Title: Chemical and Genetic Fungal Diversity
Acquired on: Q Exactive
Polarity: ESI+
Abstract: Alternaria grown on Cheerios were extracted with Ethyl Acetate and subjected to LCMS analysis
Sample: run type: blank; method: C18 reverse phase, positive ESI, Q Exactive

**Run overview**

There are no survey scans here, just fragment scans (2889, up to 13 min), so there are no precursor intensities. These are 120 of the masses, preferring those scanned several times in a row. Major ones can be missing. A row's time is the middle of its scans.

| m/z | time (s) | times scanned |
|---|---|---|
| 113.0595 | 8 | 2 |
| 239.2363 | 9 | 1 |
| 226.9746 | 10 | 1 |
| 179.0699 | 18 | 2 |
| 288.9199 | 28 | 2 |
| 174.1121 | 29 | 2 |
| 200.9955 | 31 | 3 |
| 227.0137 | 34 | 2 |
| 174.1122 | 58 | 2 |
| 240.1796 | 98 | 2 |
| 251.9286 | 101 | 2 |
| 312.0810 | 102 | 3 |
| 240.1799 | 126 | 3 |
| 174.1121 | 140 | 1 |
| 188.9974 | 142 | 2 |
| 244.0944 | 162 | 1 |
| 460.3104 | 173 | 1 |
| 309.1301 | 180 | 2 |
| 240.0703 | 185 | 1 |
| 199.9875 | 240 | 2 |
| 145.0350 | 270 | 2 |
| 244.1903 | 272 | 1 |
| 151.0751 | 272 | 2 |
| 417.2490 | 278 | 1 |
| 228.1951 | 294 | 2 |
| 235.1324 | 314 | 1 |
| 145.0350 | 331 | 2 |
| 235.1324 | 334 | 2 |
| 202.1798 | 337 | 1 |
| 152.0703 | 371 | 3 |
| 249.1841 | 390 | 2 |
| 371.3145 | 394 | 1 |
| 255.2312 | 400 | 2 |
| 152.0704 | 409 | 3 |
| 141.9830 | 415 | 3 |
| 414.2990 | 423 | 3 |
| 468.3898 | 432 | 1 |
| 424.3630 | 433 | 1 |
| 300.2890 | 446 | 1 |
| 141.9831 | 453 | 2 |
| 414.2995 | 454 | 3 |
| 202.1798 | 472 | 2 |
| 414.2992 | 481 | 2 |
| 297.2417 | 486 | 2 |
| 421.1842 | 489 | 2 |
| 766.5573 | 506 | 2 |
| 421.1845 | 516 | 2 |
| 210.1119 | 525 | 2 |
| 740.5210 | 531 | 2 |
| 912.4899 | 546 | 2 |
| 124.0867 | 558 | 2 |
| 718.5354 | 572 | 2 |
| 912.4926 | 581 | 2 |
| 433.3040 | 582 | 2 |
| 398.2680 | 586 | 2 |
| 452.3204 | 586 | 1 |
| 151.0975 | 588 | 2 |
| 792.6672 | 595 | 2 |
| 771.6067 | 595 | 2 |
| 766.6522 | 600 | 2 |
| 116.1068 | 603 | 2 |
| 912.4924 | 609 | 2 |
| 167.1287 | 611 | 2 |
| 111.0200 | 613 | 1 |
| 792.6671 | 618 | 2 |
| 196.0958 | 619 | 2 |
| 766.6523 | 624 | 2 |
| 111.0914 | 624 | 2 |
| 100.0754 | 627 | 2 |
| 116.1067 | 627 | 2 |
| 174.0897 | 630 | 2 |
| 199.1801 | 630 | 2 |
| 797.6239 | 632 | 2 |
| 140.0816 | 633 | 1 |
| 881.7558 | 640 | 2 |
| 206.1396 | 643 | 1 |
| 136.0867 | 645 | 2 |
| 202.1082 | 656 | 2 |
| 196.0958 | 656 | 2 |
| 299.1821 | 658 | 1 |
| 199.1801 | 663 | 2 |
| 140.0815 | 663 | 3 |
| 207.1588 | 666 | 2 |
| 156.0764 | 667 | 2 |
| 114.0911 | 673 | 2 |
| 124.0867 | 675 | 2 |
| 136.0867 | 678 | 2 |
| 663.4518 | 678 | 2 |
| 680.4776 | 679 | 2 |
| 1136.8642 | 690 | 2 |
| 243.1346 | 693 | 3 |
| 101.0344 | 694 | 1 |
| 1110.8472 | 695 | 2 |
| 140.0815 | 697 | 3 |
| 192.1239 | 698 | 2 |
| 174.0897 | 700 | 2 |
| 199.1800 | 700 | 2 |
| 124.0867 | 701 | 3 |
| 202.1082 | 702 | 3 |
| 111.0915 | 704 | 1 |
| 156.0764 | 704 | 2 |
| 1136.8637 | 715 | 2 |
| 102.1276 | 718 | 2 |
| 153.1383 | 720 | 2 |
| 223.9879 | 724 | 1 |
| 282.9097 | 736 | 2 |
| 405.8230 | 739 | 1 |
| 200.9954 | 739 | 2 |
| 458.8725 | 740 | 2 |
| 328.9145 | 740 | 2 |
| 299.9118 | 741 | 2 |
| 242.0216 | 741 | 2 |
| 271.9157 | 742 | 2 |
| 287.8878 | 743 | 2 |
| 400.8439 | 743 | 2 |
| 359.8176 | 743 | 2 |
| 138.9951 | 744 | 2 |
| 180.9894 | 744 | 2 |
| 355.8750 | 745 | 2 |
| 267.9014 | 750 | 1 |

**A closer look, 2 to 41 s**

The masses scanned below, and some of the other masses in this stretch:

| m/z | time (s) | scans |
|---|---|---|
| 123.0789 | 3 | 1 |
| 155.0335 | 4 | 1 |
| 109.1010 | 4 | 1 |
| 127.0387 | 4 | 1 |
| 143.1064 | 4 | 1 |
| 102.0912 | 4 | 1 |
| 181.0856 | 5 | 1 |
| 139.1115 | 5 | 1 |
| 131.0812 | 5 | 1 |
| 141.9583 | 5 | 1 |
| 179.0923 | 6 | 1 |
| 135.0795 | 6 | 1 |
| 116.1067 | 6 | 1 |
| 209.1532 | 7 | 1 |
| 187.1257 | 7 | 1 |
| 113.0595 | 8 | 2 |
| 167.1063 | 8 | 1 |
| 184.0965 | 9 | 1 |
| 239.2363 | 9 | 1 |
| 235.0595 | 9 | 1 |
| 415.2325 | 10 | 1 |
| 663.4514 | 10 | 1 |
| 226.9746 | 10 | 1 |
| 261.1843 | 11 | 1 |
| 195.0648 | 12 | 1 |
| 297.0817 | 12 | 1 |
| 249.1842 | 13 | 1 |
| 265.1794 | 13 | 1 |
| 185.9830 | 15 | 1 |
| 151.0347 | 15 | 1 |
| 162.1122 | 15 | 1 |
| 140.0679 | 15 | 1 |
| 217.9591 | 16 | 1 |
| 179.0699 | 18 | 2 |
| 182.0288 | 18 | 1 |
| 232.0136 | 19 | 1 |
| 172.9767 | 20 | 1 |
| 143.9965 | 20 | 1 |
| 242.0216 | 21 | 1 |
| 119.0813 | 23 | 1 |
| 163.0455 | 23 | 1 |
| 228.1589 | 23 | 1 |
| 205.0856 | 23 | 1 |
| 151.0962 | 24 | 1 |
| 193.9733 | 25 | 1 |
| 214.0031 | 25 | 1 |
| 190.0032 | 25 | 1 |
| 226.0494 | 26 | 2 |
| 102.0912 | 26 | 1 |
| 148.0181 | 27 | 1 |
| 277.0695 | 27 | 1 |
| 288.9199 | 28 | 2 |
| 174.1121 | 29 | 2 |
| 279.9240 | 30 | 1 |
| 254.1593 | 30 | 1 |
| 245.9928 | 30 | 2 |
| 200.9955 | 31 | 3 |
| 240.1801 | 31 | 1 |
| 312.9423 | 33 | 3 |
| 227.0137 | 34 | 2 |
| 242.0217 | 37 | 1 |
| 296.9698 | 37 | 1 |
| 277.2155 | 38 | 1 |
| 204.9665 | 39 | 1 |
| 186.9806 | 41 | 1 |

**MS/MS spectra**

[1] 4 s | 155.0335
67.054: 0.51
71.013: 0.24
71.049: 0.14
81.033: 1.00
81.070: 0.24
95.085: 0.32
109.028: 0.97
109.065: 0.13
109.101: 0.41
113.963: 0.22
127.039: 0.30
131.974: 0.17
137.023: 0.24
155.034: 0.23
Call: Ion C7H7O4+, likely [M+H]+ of C7H6O4; structure open.
Peaks: 67.054 C5H7+ (loss of C2O4) | 71.013 C3H3O2+ (loss of C4H4O2) | 71.049 C4H7O+ (loss of C3O3) | 81.033 C5H5O+ (loss of C2H2O3) | 109.028 C6H5O2+ (loss of CH2O2) | 127.039 C6H7O3+ (loss of CO) | 137.023 C7H5O3+ (loss of H2O) | 155.034 C7H7O4+ (precursor)

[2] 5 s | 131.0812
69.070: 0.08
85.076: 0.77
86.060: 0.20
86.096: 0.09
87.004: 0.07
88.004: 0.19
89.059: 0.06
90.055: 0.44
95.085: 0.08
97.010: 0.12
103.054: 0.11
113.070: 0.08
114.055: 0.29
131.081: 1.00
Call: The ion is C5H11N2O2+.
Peaks: 85.076 C4H9N2+ (loss of CH2O2) | 86.060 C4H8NO+ (loss of CH3NO) | 89.059 C4H9O2+ (loss of CH2N2) | 90.055 C3H8NO2+ (loss of C2H3N) | 113.070 C5H9N2O+ (loss of H2O) | 114.055 C5H8NO2+ (loss of NH3) | 131.081 C5H11N2O2+ (precursor)

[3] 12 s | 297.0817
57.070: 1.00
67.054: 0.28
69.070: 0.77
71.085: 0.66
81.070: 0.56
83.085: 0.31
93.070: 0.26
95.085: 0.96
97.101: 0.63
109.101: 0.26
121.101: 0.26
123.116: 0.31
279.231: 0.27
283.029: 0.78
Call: Low-mass fragments fit 95.085 C7H11+, 93.070 C7H9+, 83.085 C6H11+, 81.070 C6H9+, 71.085 C5H11+, 69.070 C5H9+, 67.054 C5H7+, 57.070 C4H9+. No confident formula. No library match.

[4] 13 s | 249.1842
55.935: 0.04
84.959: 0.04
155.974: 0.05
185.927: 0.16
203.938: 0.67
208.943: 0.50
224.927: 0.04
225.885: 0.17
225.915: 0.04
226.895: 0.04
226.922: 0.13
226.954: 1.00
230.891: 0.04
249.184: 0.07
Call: The ion is C16H25O2+. A better scan would help confirm this. Much of the strong signal is not assigned to this ion.

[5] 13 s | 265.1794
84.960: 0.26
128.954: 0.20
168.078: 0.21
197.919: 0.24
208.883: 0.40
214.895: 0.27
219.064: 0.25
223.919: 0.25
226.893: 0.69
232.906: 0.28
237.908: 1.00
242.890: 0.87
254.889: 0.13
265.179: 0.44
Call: Tentative composition C16H25O3+. A better scan would help confirm this. Much of the strong signal is not assigned to this ion.

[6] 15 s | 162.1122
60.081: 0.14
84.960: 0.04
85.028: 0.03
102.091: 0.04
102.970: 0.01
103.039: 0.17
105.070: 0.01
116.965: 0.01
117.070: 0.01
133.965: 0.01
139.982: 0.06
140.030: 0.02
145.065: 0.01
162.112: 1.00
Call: The ion is C7H16NO3+.
Peaks: 60.081 C3H10N+ | 85.028 C4H5O2+ | 102.091 C5H12NO+ (loss of C2H4O2) | 103.039 C4H7O3+ (loss of C3H9N) | 162.112 C7H16NO3+ (precursor)

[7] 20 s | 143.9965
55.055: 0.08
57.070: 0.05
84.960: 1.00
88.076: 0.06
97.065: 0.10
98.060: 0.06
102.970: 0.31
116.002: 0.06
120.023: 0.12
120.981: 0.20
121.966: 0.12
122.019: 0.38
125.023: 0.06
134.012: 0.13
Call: No confident formula. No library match.

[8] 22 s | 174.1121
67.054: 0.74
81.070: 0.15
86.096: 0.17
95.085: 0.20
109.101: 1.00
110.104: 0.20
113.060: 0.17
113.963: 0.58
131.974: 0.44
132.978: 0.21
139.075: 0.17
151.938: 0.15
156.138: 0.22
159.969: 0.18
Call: The ion is C8H16NO3+.

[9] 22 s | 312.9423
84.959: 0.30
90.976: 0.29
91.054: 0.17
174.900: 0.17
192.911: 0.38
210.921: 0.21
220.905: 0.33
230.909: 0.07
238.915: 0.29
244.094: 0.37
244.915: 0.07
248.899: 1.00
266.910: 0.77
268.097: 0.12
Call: Reads as inorganic or metal-containing ion.

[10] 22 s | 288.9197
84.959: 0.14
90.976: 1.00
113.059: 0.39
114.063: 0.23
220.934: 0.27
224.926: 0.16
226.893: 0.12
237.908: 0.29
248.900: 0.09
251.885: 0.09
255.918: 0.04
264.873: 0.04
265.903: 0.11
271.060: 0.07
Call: Reads as inorganic or metal-containing ion.

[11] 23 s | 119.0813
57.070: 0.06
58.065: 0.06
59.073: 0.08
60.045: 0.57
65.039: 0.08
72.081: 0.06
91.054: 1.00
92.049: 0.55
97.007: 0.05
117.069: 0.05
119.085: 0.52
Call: The ion at 60.045 would be the monomer if this is a proton-bound dimer. Low-mass fragments fit 72.081 C4H10N+, 60.045 C2H6NO+, 58.065 C3H8N+, 57.070 C4H9+. No confident formula. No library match.

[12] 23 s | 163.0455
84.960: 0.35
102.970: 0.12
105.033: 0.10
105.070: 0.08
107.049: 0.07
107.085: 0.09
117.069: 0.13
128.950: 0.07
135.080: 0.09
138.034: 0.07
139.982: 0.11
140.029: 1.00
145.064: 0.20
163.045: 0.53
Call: Low-mass fragments fit 117.069 C9H9+. No confident formula. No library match.

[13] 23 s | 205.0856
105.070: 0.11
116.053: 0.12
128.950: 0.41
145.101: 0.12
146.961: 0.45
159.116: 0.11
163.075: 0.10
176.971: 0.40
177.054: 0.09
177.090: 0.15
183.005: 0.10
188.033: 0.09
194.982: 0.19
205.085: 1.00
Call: Tentative composition C12H13O3+.

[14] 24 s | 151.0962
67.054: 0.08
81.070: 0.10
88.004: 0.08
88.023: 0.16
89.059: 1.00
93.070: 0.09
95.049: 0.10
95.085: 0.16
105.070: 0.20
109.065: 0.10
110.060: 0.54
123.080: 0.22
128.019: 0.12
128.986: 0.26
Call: Ion C6H15O4+, likely [M+H]+ of C6H14O4; structure open.

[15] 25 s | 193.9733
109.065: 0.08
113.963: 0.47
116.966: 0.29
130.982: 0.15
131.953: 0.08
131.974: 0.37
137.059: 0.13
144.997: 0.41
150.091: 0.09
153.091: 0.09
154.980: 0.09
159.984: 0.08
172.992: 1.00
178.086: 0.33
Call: No confident formula. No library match.

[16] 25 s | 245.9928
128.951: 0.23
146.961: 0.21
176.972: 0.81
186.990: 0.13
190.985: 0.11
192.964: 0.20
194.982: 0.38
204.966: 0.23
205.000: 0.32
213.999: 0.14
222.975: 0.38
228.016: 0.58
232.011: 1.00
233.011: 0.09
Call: Reads as inorganic or metal-containing ion. A better scan would help confirm this.

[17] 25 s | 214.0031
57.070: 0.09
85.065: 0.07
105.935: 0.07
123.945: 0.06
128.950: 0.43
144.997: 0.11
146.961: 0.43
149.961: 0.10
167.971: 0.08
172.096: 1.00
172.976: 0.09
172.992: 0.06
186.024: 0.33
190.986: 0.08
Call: Reads as iron adduct ion (FeC6H10N2O3+).

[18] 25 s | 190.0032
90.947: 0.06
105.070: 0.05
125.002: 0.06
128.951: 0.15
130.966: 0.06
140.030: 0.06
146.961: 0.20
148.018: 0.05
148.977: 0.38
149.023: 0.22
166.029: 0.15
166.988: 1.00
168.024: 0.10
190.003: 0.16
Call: Reads as inorganic or metal-containing ion. A better scan would help confirm this.

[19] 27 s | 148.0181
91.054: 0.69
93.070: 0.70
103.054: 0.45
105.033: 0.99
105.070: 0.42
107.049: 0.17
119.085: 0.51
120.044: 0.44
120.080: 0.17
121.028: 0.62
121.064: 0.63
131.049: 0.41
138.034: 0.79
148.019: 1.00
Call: No confident formula. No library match.

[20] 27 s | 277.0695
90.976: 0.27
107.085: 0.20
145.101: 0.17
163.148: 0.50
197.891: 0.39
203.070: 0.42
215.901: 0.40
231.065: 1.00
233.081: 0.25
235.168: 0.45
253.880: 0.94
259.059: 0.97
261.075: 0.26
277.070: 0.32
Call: Ion C14H13O6+, likely [M+H]+ of C14H12O6; structure open.

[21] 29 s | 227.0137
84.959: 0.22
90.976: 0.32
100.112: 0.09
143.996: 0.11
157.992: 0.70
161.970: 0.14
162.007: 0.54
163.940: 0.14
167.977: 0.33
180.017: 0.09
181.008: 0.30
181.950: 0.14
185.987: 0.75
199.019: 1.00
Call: Losses from the precursor: CO to 199.019, CH2O2 to 181.008. No confident formula. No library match.

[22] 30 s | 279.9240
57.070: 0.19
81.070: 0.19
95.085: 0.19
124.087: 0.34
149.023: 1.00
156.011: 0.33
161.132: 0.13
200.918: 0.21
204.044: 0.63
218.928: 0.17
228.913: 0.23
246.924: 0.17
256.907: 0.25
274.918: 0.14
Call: Low-mass fragments fit 57.070 C4H9+. No confident formula. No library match.

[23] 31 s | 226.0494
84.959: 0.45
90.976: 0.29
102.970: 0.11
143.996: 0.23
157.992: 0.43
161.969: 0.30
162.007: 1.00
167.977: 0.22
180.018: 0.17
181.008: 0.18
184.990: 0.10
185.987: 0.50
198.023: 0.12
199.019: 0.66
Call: No confident formula. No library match.

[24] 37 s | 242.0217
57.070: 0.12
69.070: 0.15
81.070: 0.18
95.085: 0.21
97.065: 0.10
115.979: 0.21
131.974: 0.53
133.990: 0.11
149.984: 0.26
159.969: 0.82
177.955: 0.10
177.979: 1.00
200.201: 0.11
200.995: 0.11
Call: No confident formula. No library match.

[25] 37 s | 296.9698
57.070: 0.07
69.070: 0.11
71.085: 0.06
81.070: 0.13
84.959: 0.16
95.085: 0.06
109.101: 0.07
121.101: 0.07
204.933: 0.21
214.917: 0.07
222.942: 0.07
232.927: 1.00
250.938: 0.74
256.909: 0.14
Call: Reads as inorganic or metal-containing ion. A better scan would help confirm this.

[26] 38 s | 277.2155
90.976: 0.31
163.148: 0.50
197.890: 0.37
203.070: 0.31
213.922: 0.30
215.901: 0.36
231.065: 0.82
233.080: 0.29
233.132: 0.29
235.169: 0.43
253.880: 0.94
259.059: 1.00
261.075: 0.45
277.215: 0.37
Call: Tentative composition C18H29O2+.

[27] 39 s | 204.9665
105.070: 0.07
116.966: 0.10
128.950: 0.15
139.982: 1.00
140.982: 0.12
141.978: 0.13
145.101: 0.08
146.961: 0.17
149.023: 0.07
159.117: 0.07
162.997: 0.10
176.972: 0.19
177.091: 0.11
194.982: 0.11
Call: Reads as inorganic or metal-containing ion.

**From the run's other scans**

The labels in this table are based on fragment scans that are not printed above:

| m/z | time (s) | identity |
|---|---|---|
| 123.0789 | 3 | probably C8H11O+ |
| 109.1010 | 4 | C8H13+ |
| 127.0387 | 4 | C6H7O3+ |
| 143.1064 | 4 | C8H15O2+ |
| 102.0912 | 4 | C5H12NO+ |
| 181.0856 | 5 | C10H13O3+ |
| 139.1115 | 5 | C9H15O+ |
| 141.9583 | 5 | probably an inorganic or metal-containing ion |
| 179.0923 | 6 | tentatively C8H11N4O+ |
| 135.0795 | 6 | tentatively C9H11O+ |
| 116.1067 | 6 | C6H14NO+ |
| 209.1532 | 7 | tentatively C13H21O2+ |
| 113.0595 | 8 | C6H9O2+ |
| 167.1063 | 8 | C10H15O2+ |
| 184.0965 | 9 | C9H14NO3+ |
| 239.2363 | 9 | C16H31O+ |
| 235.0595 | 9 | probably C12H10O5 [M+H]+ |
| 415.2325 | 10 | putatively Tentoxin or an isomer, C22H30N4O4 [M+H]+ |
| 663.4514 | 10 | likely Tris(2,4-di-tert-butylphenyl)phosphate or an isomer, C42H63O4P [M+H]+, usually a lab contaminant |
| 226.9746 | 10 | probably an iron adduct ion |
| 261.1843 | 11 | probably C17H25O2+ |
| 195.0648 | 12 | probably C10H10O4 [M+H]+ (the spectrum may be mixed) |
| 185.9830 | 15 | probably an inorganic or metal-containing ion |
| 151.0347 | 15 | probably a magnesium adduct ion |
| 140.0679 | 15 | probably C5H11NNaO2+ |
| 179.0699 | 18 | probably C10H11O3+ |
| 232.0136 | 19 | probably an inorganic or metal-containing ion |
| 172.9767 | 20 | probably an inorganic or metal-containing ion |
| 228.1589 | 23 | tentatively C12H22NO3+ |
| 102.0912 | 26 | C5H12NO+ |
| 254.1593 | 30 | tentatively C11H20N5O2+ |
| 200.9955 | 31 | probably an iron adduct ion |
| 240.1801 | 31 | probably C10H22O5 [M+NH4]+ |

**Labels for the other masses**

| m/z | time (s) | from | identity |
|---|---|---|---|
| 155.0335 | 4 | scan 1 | probably C7H6O4 [M+H]+ |
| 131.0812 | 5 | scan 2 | C5H11N2O2+ |
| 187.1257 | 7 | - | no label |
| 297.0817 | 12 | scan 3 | no label |
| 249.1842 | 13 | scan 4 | probably C16H25O2+ (the spectrum may be mixed) |
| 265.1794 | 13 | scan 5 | tentatively C16H25O3+ (the spectrum may be mixed) |
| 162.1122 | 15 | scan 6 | C7H16NO3+ |
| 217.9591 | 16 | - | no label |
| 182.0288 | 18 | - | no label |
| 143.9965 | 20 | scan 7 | no label |
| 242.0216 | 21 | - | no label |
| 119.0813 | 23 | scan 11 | no label |
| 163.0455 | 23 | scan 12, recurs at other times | no label (perhaps background, or a peak's tail) |
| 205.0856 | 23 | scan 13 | tentatively C12H13O3+ |
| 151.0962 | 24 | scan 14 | probably C6H14O4 [M+H]+ |
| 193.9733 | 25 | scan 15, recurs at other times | no label (perhaps background, or a peak's tail) |
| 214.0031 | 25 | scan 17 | probably an iron adduct ion |
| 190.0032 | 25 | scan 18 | probably an inorganic or metal-containing ion |
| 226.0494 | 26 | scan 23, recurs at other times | no label (perhaps background, or a peak's tail) |
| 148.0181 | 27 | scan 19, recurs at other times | no label (perhaps background, or a peak's tail) |
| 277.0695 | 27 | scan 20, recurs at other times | probably C14H12O6 [M+H]+ (perhaps background, or a peak's tail) |
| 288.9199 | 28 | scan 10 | probably an inorganic or metal-containing ion |
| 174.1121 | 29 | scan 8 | probably C8H16NO3+ |
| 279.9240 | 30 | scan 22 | no label |
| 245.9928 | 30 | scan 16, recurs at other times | probably an inorganic or metal-containing ion (perhaps background, or a peak's tail) |
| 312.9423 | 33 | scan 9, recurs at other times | probably an inorganic or metal-containing ion (perhaps background, or a peak's tail) |
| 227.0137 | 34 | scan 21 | no label |
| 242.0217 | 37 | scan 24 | no label |
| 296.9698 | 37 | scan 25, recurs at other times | probably an inorganic or metal-containing ion (perhaps background, or a peak's tail) |
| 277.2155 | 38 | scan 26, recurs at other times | tentatively C18H29O2+ (perhaps background, or a peak's tail) |
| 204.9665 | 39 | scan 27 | probably an inorganic or metal-containing ion |
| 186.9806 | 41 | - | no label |